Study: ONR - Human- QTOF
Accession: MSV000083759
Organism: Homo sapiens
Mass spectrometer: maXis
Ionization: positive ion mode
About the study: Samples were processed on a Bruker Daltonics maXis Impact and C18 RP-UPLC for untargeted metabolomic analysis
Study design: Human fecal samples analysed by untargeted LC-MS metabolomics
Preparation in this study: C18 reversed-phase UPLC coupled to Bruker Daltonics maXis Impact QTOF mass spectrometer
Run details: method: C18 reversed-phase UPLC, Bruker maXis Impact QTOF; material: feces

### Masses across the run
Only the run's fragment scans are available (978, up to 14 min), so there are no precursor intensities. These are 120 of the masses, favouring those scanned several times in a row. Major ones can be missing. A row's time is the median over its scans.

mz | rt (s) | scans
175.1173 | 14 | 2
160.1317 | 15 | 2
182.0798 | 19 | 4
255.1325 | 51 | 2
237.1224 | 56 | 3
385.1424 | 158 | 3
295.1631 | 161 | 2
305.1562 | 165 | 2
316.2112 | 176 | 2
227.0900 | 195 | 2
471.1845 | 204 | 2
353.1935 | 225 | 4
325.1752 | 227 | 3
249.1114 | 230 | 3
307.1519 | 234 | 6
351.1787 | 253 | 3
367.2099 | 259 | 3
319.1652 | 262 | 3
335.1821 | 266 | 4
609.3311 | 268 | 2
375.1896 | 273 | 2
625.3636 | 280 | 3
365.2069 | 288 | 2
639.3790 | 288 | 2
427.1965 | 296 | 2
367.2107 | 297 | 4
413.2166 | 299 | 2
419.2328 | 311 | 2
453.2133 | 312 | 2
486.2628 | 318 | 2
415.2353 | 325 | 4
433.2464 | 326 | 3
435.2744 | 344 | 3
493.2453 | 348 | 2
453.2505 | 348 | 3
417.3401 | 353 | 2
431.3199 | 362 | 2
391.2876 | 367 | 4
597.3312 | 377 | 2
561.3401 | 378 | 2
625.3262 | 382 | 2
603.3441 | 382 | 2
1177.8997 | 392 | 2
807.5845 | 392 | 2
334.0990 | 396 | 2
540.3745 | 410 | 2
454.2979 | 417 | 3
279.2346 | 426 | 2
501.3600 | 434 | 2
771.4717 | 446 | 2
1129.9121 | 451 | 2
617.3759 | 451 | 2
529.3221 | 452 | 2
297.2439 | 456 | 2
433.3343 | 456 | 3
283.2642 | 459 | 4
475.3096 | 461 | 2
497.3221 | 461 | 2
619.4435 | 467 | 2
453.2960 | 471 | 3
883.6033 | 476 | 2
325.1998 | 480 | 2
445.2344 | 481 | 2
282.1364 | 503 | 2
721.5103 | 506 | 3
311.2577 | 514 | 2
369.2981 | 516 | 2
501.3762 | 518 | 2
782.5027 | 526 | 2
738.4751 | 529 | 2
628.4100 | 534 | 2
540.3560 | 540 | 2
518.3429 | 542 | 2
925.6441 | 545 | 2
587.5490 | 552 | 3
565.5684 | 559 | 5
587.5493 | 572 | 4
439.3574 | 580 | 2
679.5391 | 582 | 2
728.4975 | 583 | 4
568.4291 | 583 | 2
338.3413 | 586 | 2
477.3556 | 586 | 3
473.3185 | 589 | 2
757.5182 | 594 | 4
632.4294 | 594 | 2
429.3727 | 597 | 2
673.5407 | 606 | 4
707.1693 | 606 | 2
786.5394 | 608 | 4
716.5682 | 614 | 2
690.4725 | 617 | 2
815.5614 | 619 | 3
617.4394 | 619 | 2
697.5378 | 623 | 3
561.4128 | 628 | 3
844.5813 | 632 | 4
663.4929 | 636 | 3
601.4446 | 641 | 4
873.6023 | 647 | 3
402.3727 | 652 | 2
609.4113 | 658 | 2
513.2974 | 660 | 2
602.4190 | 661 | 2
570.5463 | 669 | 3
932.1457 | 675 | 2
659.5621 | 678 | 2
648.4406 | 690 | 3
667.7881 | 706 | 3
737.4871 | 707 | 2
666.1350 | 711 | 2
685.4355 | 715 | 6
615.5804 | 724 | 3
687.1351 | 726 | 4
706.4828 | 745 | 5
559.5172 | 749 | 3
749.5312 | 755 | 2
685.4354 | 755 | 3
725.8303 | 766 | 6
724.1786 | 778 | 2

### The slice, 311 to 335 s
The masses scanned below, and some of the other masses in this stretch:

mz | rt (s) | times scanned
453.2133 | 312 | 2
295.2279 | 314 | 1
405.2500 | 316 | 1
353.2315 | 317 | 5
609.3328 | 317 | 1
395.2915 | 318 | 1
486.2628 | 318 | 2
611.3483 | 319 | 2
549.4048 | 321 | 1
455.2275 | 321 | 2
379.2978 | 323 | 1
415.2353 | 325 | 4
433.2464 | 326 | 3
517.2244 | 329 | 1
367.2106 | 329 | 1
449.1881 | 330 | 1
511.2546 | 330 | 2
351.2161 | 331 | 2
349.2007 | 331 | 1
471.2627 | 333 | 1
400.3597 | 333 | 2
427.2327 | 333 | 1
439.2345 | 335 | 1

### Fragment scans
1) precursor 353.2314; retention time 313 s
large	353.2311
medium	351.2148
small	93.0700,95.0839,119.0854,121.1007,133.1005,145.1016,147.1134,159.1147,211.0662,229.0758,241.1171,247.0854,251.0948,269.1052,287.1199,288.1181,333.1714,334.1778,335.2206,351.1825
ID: Ion formula probably C20H33O5+.

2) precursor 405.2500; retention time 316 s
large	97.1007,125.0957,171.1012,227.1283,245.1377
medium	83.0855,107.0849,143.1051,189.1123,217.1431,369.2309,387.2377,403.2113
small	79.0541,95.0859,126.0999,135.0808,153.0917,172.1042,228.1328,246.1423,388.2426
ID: Ion formula probably C20H37O8+.
Fragment ions:
79.0541: C6H7+
83.0855: C6H11+
95.0859: C7H11+
97.1007: C7H13+
107.0849: C8H11+
125.0957: C8H13O+
135.0808: C9H11O+
143.1051: C8H15O2+
153.0917: C9H13O2+
171.1012: C9H15O3+
189.1123: C9H17O4+
217.1431: C11H21O4+
227.1283: C12H19O4+
245.1377: C12H21O5+
387.2377: C20H35O7+ loss of H2O

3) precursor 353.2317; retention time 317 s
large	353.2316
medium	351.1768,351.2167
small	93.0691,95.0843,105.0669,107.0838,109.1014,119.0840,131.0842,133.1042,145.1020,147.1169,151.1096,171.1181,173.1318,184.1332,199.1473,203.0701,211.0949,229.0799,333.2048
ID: Composition C18H34NaO5+; not identified further. A better scan would help confirm this.

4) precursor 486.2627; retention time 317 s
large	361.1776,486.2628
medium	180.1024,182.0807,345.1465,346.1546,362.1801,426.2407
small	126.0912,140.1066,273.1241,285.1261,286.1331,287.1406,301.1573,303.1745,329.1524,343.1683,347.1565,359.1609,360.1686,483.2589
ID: Ion formula probably C26H36N3O6+. A better scan would help confirm this.
Fragment ions:
126.0912: C7H12NO+
140.1066: C8H14NO+
180.1024: C10H14NO2+
182.0807: C9H12NO3+
273.1241: C15H17N2O3+
287.1406: C16H19N2O3+
303.1745: C22H23O+
329.1524: C23H21O2+
343.1683: C24H23O2+
426.2407: C24H32N3O4+ loss of C2H4O2
486.2628: C26H36N3O6+ precursor

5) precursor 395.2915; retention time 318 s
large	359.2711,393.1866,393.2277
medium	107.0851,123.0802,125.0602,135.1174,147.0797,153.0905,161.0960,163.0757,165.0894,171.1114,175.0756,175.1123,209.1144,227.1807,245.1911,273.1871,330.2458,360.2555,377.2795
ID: Ion formula probably C22H39N2O4+. A better scan would help confirm this.
Fragment ions:
107.0851: C8H11+
123.0802: C8H11O+
125.0602: C7H9O2+
135.1174: C10H15+
147.0797: C10H11O+
153.0905: C9H13O2+
161.0960: C11H13O+
163.0757: C10H11O2+
165.0894: C10H13O2+
171.1114: C8H15N2O2+
175.0756: C11H11O2+
175.1123: C12H15O+
209.1144: C12H17O3+
245.1911: C17H25O+
359.2711: C22H35N2O2+ loss of 2 H2O
360.2555: C22H34NO3+ loss of H2O + NH3
377.2795: C22H37N2O3+ loss of H2O

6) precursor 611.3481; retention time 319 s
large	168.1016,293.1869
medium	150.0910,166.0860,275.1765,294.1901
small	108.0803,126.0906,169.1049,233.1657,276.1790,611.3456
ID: Ion formula probably C33H47N4O7+. Likely class: Tetrapyrroles and derivatives.
Fragment ions:
108.0803: C7H10N+
126.0906: C7H12NO+
150.0910: C9H12NO+
166.0860: C9H12NO2+
168.1016: C9H14NO2+
233.1657: C14H21N2O+
611.3456: C33H47N4O7+ precursor

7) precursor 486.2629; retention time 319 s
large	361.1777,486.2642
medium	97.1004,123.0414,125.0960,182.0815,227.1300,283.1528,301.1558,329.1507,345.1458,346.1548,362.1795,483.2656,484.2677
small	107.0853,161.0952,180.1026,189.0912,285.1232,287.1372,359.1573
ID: Ion formula probably C26H36N3O6+. A better scan would help confirm this.
Fragment ions:
97.1004: C7H13+
107.0853: C8H11+
125.0960: C8H13O+
161.0952: C11H13O+
180.1026: C10H14NO2+
182.0815: C9H12NO3+
189.0912: C12H13O2+
283.1528: C15H23O5+
285.1232: C16H17N2O3+
287.1372: C16H19N2O3+
301.1558: C17H21N2O3+
359.1573: C19H23N2O5+

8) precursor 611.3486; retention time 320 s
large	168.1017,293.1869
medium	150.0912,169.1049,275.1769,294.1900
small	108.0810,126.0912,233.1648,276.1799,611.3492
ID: Ion formula probably C33H47N4O7+. Likely class: Tetrapyrroles and derivatives.
Fragment ions:
108.0810: C7H10N+
126.0912: C7H12NO+
150.0912: C9H12NO+
168.1017: C9H14NO2+
233.1648: C14H21N2O+

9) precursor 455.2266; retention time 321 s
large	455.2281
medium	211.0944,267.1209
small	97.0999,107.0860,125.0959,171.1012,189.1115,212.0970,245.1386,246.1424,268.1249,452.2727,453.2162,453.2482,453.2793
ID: Ion formula probably C21H36NaO9+.
Fragment ions:
97.0999: C7H13+
107.0860: C8H11+
125.0959: C8H13O+
171.1012: C9H15O3+
189.1115: C9H17O4+
245.1386: C12H21O5+
455.2281: C21H36NaO9+ precursor

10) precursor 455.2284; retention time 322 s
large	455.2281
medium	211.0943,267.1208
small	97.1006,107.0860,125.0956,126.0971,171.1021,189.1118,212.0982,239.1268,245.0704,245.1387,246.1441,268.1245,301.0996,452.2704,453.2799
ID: Ion formula probably C21H36NaO9+.
Fragment ions:
97.1006: C7H13+
107.0860: C8H11+
125.0956: C8H13O+
171.1021: C9H15O3+
189.1118: C9H17O4+
245.1387: C12H21O5+
455.2281: C21H36NaO9+ precursor

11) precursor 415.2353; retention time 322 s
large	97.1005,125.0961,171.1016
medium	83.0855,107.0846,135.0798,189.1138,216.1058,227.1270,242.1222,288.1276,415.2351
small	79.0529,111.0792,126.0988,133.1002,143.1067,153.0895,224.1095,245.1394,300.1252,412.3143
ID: Ion formula probably C21H35O8+.
Fragment ions:
79.0529: C6H7+
83.0855: C6H11+
97.1005: C7H13+
107.0846: C8H11+
111.0792: C7H11O+
125.0961: C8H13O+
133.1002: C10H13+
135.0798: C9H11O+
143.1067: C8H15O2+
153.0895: C9H13O2+
171.1016: C9H15O3+
227.1270: C12H19O4+
245.1394: C12H21O5+
415.2351: C21H35O8+ precursor

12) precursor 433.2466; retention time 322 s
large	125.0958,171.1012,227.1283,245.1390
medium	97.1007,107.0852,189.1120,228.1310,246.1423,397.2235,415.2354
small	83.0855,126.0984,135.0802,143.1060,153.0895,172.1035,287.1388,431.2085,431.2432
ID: Ion formula probably C21H37O9+.
Fragment ions:
83.0855: C6H11+
97.1007: C7H13+
107.0852: C8H11+
125.0958: C8H13O+
135.0802: C9H11O+
143.1060: C8H15O2+
153.0895: C9H13O2+
171.1012: C9H15O3+
189.1120: C9H17O4+
227.1283: C12H19O4+
245.1390: C12H21O5+
397.2235: C21H33O7+ loss of 2 H2O
415.2354: C21H35O8+ loss of H2O

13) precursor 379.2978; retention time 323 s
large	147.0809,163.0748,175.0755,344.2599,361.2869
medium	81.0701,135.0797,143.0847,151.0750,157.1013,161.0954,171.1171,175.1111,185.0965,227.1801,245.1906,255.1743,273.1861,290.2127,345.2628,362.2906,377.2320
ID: Ion formula probably C22H39N2O3+.
Fragment ions:
81.0701: C6H9+
135.0797: C9H11O+
143.0847: C11H11+
147.0809: C10H11O+
151.0750: C9H11O2+
157.1013: C12H13+
161.0954: C11H13O+
163.0748: C10H11O2+
171.1171: C13H15+
175.0755: C11H11O2+
175.1111: C12H15O+
185.0965: C13H13O+
245.1906: C17H25O+
290.2127: C18H28NO2+ loss of C4H11NO
344.2599: C22H34NO2+ loss of H2O + NH3
361.2869: C22H37N2O2+ loss of H2O

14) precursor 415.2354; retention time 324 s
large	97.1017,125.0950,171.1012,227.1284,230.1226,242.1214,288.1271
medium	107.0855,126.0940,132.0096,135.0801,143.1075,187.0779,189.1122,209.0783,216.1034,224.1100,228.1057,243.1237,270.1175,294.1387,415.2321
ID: Ion formula probably C21H35O8+. A better scan would help confirm this.
Fragment ions:
97.1017: C7H13+
107.0855: C8H11+
125.0950: C8H13O+
135.0801: C9H11O+
143.1075: C8H15O2+
171.1012: C9H15O3+
189.1122: C9H17O4+
209.0783: C11H13O4+
227.1284: C12H19O4+
415.2321: C21H35O8+ precursor

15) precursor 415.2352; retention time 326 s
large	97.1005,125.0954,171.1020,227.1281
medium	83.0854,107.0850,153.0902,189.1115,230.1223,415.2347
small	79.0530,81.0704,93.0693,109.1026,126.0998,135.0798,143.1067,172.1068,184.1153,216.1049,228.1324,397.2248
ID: Ion formula probably C21H35O8+.
Fragment ions:
79.0530: C6H7+
81.0704: C6H9+
83.0854: C6H11+
93.0693: C7H9+
97.1005: C7H13+
107.0850: C8H11+
109.1026: C8H13+
125.0954: C8H13O+
135.0798: C9H11O+
143.1067: C8H15O2+
153.0902: C9H13O2+
171.1020: C9H15O3+
189.1115: C9H17O4+
227.1281: C12H19O4+
397.2248: C21H33O7+ loss of H2O
415.2347: C21H35O8+ precursor

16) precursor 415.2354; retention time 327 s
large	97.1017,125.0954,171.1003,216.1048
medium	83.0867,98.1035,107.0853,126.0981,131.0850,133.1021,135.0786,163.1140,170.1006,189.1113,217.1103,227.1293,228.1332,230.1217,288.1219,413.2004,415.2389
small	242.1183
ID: Ion formula probably C21H35O8+. A better scan would help confirm this.
Fragment ions:
83.0867: C6H11+
97.1017: C7H13+
107.0853: C8H11+
125.0954: C8H13O+
131.0850: C10H11+
133.1021: C10H13+
135.0786: C9H11O+
171.1003: C9H15O3+
189.1113: C9H17O4+
227.1293: C12H19O4+

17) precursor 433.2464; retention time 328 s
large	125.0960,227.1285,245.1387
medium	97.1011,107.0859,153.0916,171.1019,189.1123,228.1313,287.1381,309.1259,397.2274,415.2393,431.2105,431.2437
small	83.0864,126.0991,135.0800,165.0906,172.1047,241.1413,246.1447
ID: Ion formula probably C21H37O9+.
Fragment ions:
83.0864: C6H11+
97.1011: C7H13+
107.0859: C8H11+
125.0960: C8H13O+
135.0800: C9H11O+
153.0916: C9H13O2+
165.0906: C10H13O2+
171.1019: C9H15O3+
189.1123: C9H17O4+
227.1285: C12H19O4+
241.1413: C13H21O4+
245.1387: C12H21O5+

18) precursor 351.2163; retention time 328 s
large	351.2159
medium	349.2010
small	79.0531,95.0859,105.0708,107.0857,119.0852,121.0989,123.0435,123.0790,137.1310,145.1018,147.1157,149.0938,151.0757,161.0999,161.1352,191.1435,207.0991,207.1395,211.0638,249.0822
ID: Ion formula probably C20H31O5+.

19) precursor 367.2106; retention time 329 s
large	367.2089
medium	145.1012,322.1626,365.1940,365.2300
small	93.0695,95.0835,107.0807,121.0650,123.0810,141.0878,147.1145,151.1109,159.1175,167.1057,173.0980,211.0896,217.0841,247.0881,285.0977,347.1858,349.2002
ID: Ion formula probably C20H31O6+.

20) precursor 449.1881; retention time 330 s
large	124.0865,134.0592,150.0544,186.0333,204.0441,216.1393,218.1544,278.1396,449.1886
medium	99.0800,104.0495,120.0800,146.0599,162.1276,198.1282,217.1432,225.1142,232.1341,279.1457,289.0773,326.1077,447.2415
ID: C21H29N4O5S+; most likely C21H28N4O5S as [M+H]+. No structure assigned. A better scan would help confirm this.
Fragment ions:
99.0800: C6H11O+
104.0495: C7H6N+
120.0800: C8H10N+
124.0865: C6H10N3+
134.0592: C8H8NO+
146.0599: C9H8NO+
150.0544: C8H8NO2+
162.1276: C11H16N+
449.1886: C21H29N4O5S+ precursor

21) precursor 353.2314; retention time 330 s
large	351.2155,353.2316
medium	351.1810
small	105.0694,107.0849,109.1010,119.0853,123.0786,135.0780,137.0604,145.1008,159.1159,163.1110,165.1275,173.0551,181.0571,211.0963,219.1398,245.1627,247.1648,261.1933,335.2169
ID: Ion formula probably C18H34NaO5+. A better scan would help confirm this.

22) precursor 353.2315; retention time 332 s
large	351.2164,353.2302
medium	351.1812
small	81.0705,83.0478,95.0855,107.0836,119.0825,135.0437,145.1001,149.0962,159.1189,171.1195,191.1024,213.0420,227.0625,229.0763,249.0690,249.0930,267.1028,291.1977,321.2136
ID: Ion formula probably C18H34NaO5+. A better scan would help confirm this.

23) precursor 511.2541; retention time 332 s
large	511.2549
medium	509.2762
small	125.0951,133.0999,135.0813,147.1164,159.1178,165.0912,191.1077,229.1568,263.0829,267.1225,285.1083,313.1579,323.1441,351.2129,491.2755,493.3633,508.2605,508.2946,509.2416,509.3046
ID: Ion formula probably C24H40NaO10+. A better scan would help confirm this.

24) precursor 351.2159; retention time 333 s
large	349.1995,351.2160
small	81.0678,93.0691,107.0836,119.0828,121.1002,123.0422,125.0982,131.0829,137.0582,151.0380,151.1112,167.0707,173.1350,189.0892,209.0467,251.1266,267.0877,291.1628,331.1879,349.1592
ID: Ion formula probably C20H31O5+. A better scan would help confirm this.

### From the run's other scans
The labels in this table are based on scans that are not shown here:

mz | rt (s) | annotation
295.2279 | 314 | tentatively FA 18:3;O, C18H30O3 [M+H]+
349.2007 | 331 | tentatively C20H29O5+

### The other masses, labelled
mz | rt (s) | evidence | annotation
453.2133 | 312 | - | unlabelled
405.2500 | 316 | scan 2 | tentatively C20H37O8+
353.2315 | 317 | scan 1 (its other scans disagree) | tentatively C20H33O5+
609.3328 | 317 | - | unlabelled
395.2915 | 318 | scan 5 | tentatively C22H39N2O4+
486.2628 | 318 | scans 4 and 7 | tentatively C26H36N3O6+
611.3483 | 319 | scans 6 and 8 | tentatively C33H47N4O7+
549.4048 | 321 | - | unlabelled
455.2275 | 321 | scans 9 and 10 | tentatively C21H36NaO9+
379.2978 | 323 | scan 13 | tentatively C22H39N2O3+
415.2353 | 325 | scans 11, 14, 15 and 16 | tentatively C21H35O8+
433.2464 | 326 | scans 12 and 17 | tentatively C21H37O9+
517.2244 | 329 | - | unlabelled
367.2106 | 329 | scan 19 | tentatively C20H31O6+
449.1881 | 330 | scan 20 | probably C21H28N4O5S [M+H]+
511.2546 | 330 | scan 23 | tentatively C24H40NaO10+
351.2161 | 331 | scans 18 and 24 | tentatively C20H31O5+
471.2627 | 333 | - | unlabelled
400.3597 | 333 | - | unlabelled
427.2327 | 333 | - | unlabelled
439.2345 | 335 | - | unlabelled